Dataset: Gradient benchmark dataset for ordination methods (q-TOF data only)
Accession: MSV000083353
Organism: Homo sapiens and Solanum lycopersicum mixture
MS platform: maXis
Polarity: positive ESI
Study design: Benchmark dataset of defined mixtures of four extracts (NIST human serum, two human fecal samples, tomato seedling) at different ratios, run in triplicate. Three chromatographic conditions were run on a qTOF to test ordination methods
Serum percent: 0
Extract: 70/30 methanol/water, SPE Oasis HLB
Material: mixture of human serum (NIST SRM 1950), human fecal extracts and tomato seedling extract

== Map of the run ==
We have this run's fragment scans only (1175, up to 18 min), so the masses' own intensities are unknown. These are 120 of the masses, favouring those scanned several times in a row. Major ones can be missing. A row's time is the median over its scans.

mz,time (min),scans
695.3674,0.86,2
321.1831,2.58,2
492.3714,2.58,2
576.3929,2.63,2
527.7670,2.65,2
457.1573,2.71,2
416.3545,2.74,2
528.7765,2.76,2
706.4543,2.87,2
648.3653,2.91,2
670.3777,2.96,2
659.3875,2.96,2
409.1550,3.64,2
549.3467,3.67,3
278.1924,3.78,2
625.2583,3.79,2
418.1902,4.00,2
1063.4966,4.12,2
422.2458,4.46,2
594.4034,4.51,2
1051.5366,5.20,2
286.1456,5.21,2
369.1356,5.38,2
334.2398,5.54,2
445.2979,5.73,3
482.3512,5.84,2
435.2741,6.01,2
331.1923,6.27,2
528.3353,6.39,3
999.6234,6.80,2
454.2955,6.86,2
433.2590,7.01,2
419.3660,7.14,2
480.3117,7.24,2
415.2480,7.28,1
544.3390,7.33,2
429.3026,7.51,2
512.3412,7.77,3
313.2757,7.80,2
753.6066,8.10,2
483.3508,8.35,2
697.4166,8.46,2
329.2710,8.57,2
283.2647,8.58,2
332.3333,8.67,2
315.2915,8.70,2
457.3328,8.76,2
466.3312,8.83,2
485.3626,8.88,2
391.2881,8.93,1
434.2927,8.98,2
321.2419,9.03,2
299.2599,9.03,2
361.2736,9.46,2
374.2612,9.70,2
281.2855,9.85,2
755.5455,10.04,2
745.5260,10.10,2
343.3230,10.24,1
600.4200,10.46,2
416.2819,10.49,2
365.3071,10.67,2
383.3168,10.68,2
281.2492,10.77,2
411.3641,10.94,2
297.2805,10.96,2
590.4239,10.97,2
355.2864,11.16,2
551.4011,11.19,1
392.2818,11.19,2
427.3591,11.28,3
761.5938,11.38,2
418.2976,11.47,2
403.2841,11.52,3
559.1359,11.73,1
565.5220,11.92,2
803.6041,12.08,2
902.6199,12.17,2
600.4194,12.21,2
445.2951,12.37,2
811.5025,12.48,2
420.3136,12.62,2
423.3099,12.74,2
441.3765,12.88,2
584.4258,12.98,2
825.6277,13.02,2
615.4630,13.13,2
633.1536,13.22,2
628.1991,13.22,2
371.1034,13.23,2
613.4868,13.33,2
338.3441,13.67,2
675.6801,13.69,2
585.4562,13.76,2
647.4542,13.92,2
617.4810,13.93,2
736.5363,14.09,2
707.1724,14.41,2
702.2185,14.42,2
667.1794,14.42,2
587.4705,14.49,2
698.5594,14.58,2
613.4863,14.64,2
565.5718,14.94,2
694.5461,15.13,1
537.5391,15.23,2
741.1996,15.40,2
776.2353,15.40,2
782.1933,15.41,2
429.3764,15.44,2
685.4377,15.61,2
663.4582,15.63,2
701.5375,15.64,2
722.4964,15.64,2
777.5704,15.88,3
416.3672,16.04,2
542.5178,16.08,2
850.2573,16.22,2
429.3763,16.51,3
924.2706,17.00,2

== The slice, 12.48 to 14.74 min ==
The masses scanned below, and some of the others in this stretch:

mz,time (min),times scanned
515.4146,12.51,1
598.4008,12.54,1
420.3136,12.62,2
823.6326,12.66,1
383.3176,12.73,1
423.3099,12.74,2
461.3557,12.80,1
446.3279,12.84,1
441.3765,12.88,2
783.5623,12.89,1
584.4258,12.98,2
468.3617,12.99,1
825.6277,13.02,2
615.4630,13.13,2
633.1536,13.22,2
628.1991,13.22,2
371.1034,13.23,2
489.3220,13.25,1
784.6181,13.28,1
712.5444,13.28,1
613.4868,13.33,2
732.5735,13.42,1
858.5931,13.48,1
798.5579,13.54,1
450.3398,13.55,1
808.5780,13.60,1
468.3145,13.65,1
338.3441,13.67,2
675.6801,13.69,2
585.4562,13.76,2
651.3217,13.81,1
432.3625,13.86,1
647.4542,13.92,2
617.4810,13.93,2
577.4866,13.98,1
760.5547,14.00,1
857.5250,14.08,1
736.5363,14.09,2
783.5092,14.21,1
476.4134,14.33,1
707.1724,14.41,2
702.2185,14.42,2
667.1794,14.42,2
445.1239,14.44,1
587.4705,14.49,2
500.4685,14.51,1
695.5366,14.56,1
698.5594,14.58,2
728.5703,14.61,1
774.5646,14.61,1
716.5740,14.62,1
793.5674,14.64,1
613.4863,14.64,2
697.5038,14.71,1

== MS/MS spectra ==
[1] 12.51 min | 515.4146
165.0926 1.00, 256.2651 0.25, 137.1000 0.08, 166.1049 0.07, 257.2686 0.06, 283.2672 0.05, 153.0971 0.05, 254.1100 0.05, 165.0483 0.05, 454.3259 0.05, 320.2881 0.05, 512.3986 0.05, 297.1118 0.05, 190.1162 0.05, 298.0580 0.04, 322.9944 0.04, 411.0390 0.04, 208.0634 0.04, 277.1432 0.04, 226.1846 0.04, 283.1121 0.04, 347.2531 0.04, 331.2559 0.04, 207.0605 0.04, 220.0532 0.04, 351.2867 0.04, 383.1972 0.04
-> Best ion formula, uncertain: C33H55O4+. A better scan would help confirm this.

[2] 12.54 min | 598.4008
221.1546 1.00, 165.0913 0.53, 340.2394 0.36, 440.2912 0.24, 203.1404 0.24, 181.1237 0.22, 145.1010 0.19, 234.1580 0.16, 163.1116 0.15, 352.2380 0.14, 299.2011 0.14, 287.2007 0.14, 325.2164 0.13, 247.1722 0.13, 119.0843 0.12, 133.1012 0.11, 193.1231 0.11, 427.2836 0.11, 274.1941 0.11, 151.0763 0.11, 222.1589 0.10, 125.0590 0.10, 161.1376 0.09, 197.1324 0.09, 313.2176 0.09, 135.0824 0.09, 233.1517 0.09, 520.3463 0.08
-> Fragments with one fitting formula: 151.0763 C9H11O2+, 145.1010 C11H13+, 133.1012 C10H13+. No confident formula. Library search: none.

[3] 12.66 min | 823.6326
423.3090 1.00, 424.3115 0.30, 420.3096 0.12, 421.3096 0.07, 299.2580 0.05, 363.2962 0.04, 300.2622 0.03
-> Best ion formula, uncertain: C46H88NaO10+. Estimated probability 0.81.
Peak formulas, by exact mass:
- 299.2580 C18H35O3+

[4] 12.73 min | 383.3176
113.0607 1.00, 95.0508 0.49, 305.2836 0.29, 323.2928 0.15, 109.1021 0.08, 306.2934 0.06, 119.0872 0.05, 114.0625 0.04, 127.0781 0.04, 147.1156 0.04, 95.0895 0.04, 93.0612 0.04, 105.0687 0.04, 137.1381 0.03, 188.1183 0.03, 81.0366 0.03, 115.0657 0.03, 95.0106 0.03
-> Fragments with one fitting formula: 113.0607 C6H9O2+, 109.1021 C8H13+. No confident formula. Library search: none.

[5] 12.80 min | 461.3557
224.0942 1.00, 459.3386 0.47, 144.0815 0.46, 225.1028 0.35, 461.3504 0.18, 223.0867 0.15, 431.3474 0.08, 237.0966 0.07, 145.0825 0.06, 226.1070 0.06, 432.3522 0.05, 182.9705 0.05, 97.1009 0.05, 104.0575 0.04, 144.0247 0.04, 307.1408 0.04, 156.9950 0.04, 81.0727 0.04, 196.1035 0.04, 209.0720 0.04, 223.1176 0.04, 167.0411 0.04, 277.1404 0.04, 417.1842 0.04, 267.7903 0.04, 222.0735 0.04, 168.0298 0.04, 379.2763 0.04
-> Ranked ion formulas (unconfirmed): C31H45N2O+ 0.64. If right, neutral C31H44N2O, [M+H]+. If C31H45N2O+: fragments: 225.1028 C14H13N2O+, 223.0867 C14H11N2O+, 209.0720 C13H9N2O+, 144.0815 C10H10N+, 97.1009 C7H13+. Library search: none.

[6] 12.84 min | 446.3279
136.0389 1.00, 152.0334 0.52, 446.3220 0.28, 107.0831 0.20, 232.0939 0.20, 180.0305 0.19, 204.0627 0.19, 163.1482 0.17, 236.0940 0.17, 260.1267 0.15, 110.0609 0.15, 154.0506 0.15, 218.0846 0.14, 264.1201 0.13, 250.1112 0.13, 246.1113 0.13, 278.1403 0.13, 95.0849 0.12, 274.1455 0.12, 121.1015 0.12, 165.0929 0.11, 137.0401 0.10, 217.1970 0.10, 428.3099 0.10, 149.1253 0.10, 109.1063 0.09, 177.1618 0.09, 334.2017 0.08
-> Best ion formula, uncertain: C27H44NO4+. Estimated probability 0.84.
Ranked candidates for C27H40O4 [M+NH4]+:
- 10% CC(=O)OC1CC2C3(C)CCCC(C)(C)C3CCC2(C)C2CC=C(C=O)C(C=O)C12C
- 90% none of these
Peak formulas, by exact mass:
- 95.0849 C7H11+
- 110.0609 C6H8NO+
- 121.1015 C9H13+
- 136.0389 C7H6NO2+
- 152.0334 C7H6NO3+
- 154.0506 C7H8NO3+
- 163.1482 C12H19+
- 274.1455 C16H20NO3+ (C11H24O lost)
- 278.1403 C15H20NO4+ (C12H24 lost)
- 334.2017 C19H28NO4+ (C8H16 lost)
- 446.3220 precursor

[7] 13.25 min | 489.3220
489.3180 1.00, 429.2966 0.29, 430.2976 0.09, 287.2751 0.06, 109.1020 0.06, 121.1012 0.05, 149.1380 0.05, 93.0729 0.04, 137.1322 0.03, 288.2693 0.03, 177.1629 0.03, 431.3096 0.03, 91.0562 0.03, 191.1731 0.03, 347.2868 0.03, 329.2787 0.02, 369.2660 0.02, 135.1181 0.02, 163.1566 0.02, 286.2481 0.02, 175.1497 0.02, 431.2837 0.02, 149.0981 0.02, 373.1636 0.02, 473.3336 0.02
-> Best ion formula, uncertain: C27H46NaO6+. Estimated probability 0.76.
Peak formulas, by exact mass:
- 109.1020 C8H13+
- 121.1012 C9H13+
- 137.1322 C10H17+
- 287.2751 C21H35+
- 369.2660 C21H37O5+ (C6H9NaO lost)
- 429.2966 C25H42NaO4+ (C2H4O2 lost)
- 489.3180 precursor

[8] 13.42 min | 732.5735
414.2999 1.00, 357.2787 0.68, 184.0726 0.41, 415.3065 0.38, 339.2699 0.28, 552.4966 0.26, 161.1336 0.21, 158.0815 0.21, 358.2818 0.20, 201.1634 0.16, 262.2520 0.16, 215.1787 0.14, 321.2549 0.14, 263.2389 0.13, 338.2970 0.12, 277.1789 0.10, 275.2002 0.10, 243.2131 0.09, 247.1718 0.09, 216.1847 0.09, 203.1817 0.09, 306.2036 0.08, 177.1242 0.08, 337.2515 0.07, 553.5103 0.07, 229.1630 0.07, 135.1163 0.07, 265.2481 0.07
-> Fragments with one fitting formula: 158.0815 C7H12NO3+, 135.1163 C10H15+. No confident formula. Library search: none.

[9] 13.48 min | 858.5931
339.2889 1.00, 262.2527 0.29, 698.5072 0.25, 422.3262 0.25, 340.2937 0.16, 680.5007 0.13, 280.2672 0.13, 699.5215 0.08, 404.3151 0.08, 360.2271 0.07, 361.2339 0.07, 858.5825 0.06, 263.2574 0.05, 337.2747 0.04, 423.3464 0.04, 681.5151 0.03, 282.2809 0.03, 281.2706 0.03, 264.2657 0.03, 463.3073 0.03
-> Tentatively CCCCCCCCC=CCCCCCCCC(=O)OCC(COP(=O)(O)OCCNC(=O)CCCC(=O)O)OC(=O)CCCCCCCC=CCCCCCCCC or a related isomer (C46H84NO11P, [M+H]+). Estimated probability 0.60.
Peak formulas, by exact mass:
- 262.2527 C18H32N+
- 337.2747 C21H37O3+
- 339.2889 C21H39O3+
- 404.3151 C25H42NO3+
- 422.3262 C25H44NO4+
- 680.5007 C39H71NO6P+ (C7H14O5 lost)
- 858.5825 precursor

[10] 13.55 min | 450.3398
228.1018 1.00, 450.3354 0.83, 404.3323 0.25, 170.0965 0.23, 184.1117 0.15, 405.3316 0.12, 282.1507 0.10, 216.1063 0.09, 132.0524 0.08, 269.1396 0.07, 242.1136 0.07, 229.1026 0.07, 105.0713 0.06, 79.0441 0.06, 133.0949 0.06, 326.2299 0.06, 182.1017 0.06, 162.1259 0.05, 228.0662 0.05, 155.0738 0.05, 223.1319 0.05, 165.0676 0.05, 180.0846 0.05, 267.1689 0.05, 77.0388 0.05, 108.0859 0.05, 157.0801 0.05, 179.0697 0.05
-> Losses from the precursor: CH2O2 to 404.3323. Fragments with one fitting formula: 170.0965 C12H12N+. No confident formula. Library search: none.

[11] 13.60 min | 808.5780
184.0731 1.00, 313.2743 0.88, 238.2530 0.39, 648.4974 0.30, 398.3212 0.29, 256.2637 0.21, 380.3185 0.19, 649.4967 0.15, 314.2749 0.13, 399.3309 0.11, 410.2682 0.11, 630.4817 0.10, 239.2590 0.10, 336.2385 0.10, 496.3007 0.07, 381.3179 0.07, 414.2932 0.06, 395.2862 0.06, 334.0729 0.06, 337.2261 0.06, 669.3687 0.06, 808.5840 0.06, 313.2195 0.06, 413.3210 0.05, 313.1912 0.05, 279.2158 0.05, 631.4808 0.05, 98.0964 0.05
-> Best ion formula, uncertain: C42H83NO11P+. Estimated probability 0.59.
Peak formulas, by exact mass:
- 98.0964 C6H12N+
- 184.0731 C5H15NO4P+
- 238.2530 C16H32N+
- 256.2637 C16H34NO+
- 279.2158 C14H31O5+
- 313.1912 C17H30O3P+
- 313.2743 C19H37O3+
- 336.2385 C16H34NO6+
- 413.3210 C31H41+
- 648.4974 C35H71NO7P+ (C7H12O4 lost)
- 649.4967 C39H70O5P+

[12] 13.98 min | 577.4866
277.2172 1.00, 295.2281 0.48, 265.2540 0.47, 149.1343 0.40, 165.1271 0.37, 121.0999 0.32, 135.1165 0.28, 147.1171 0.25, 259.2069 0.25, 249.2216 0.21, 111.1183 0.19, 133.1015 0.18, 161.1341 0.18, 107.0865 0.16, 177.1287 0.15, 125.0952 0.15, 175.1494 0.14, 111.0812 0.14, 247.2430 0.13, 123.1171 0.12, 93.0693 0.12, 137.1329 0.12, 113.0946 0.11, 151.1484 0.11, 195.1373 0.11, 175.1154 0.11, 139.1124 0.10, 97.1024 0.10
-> Best ion formula, uncertain: C36H65O5+. Estimated probability 0.63.
Peak formulas, by exact mass:
- 93.0693 C7H9+
- 107.0865 C8H11+
- 111.0812 C7H11O+
- 123.1171 C9H15+
- 133.1015 C10H13+
- 135.1165 C10H15+
- 137.1329 C10H17+
- 139.1124 C9H15O+
- 147.1171 C11H15+
- 151.1484 C11H19+
- 165.1271 C11H17O+
- 195.1373 C12H19O2+
- 247.2430 C18H31+
- 249.2216 C17H29O+
- 259.2069 C18H27O+
- 265.2540 C18H33O+
- 277.2172 C18H29O2+
- 295.2281 C18H31O3+

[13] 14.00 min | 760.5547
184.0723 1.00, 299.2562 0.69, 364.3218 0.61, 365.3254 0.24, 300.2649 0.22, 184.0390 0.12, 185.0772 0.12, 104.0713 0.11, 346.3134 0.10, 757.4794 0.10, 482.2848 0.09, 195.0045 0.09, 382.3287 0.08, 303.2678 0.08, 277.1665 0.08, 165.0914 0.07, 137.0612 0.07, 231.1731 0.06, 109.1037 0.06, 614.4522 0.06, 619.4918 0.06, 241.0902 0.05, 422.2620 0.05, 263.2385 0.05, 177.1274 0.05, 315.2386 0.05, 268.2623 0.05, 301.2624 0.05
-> Best ion formula, uncertain: C41H79NO9P+. Estimated probability 0.81. Likely class: Glycerophospholipids.
Peak formulas, by exact mass:
- 104.0713 C4H10NO2+
- 165.0914 C10H13O2+
- 177.1274 C12H17O+
- 184.0390 C11H6NO2+
- 195.0045 C5H8O6P+
- 263.2385 C18H31O+
- 268.2623 C17H34NO+
- 303.2678 C21H35O+
- 364.3218 C23H42NO2+
- 619.4918 C38H67O6+

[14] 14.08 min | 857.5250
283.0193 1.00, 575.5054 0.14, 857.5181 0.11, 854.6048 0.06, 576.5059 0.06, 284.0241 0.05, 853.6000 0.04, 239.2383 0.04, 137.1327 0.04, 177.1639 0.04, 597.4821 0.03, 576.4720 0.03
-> Probably PI 34:2, C43H79O13P, as [M+Na]+. Estimated probability 0.70.
Peak formulas, by exact mass:
- 283.0193 C6H13NaO9P+
- 575.5054 C37H67O4+
- 857.5181 precursor

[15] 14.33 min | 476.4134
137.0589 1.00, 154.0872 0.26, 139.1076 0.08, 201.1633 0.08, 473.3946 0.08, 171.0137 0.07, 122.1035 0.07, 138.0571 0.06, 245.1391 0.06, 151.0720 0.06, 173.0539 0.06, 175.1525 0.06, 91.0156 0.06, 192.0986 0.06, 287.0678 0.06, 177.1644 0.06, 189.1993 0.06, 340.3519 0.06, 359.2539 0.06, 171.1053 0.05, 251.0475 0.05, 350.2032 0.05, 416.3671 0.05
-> C30H54NO3+; most likely C30H53NO3 as [M+H]+. No structure assigned. Estimated probability 0.73.
Peak formulas, by exact mass:
- 137.0589 C8H9O2+
- 154.0872 C8H12NO2+
- 177.1644 C13H21+
- 201.1633 C15H21+

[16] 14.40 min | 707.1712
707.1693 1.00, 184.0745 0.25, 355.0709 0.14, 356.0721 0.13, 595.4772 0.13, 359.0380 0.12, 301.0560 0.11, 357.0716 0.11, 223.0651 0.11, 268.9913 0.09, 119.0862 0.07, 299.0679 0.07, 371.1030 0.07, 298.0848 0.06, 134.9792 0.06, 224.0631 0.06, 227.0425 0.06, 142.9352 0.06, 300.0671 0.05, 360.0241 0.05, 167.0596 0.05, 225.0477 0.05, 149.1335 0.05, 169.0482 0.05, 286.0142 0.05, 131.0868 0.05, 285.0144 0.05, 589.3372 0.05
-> Fragments with one fitting formula: 149.1335 C11H17+, 119.0862 C9H11+. No confident formula. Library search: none.

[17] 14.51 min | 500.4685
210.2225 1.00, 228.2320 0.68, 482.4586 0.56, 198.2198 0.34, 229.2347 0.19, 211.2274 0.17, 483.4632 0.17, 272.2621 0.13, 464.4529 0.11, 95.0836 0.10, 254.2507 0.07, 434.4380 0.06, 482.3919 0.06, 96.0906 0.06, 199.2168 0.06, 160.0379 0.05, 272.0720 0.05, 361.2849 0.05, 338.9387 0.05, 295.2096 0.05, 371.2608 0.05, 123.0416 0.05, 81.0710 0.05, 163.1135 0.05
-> Probably Cer 30:0;O3, C30H61NO4, as [M+H]+. Estimated probability 0.82.
Peak formulas, by exact mass:
- 210.2225 C14H28N+
- 228.2320 C14H30NO+
- 434.4380 C29H56NO+
- 482.4586 C30H60NO3+ (H2O lost)

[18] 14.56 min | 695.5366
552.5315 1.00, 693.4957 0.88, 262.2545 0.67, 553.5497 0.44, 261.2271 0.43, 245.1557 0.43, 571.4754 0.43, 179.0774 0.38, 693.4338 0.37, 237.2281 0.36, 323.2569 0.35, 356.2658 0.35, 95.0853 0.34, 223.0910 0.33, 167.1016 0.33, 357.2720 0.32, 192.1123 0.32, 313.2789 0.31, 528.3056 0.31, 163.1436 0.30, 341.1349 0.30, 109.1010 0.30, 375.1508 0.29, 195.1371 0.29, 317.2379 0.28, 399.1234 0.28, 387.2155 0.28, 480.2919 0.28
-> Fragments with one fitting formula: 163.1436 C7H19N2O2+, 109.1010 C8H13+, 95.0853 C7H11+. No confident formula. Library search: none.

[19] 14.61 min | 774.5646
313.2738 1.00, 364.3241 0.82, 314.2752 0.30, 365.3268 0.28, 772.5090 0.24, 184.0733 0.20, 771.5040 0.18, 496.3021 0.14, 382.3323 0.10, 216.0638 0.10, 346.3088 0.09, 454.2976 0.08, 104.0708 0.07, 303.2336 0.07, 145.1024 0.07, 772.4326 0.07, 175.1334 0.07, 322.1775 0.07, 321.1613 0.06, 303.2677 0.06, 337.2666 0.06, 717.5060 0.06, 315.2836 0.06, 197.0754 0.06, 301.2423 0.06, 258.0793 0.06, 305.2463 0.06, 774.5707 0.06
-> Best ion formula, uncertain: C42H81NO9P+. A better scan would help confirm this. Estimated probability 0.67.
Peak formulas, by exact mass:
- 175.1334 C9H19O3+
- 184.0733 C5H15NO4P+
- 216.0638 C5H15NO6P+
- 303.2336 C20H31O2+
- 303.2677 C21H35O+
- 305.2463 C20H33O2+
- 313.2738 C19H37O3+
- 321.1613 C18H26O3P+
- 322.1775 C14H29NO5P+
- 382.3323 C23H44NO3+
- 496.3021 C23H47NO8P+
- 717.5060 C39H74O9P+ (C3H7N lost)
- 774.5707 precursor

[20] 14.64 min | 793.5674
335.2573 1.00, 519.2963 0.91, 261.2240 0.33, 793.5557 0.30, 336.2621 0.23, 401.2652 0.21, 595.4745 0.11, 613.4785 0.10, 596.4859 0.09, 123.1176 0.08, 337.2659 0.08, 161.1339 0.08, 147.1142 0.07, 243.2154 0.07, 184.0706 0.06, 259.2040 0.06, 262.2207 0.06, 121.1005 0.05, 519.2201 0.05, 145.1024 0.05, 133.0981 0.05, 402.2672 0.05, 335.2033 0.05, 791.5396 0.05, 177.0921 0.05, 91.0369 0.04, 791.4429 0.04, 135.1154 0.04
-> Fragments with one fitting formula: 123.1176 C9H15+, 121.1005 C9H13+. No confident formula. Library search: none.

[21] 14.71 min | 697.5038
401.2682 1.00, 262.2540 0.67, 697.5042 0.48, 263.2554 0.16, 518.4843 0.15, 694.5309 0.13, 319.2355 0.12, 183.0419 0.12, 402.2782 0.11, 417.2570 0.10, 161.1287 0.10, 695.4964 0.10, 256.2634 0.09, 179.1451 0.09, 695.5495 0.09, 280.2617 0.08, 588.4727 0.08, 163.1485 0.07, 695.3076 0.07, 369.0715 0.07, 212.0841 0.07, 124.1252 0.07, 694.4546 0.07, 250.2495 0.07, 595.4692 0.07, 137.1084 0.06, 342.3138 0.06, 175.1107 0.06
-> Fragments with one fitting formula: 163.1485 C12H19+, 161.1287 C7H17N2O2+. No confident formula. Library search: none.

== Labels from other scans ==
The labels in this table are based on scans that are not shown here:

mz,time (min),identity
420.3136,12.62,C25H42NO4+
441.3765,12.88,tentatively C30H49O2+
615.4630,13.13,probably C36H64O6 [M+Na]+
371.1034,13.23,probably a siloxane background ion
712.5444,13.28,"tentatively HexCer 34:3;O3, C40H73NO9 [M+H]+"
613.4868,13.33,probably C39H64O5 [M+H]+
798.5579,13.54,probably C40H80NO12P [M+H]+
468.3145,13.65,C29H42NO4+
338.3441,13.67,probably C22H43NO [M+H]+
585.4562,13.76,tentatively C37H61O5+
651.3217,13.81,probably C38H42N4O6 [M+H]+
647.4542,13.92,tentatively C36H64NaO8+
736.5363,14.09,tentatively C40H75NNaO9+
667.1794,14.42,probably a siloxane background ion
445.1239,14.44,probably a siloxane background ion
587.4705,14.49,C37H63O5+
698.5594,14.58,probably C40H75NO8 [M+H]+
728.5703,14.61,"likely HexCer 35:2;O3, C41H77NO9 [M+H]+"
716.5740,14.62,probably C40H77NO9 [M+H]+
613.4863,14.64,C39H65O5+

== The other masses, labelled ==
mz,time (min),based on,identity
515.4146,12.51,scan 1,tentatively C33H55O4+
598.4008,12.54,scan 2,unknown
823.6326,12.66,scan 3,tentatively C46H88NaO10+
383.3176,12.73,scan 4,unknown
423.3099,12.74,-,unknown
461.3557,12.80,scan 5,unknown
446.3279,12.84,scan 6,tentatively C27H44NO4+
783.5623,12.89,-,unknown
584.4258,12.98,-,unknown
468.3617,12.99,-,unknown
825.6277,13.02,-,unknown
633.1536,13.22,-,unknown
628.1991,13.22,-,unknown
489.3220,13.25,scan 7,tentatively C27H46NaO6+
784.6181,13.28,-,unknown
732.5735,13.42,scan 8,unknown
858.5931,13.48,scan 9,"tentatively CCCCCCCCC=CCCCCCCCC(=O)OCC(COP(=O)(O)OCCNC(=O)CCCC(=O)O)OC(=O)CCCCCCCC=CCCCCCCCC or an isomer, C46H84NO11P [M+H]+"
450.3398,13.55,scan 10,unknown
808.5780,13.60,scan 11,tentatively C42H83NO11P+
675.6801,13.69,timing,probably [2M+H]+ of the molecule that gives 338.3441 (C22H43NO)
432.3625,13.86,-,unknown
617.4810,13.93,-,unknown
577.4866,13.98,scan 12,tentatively C36H65O5+
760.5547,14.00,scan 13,tentatively C41H79NO9P+
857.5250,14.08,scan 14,"likely PI 34:2, C43H79O13P [M+Na]+"
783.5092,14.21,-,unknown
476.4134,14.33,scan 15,probably C30H53NO3 [M+H]+
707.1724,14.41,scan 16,unknown
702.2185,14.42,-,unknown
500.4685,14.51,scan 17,"likely Cer 30:0;O3, C30H61NO4 [M+H]+"
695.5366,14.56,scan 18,unknown
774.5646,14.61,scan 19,tentatively C42H81NO9P+
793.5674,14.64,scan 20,unknown
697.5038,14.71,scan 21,unknown

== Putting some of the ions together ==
- At 13.67 min, 2 masses probably come from one molecule, C22H43NO: 338.3441 [M+H]+ and 675.6801 [2M+H]+.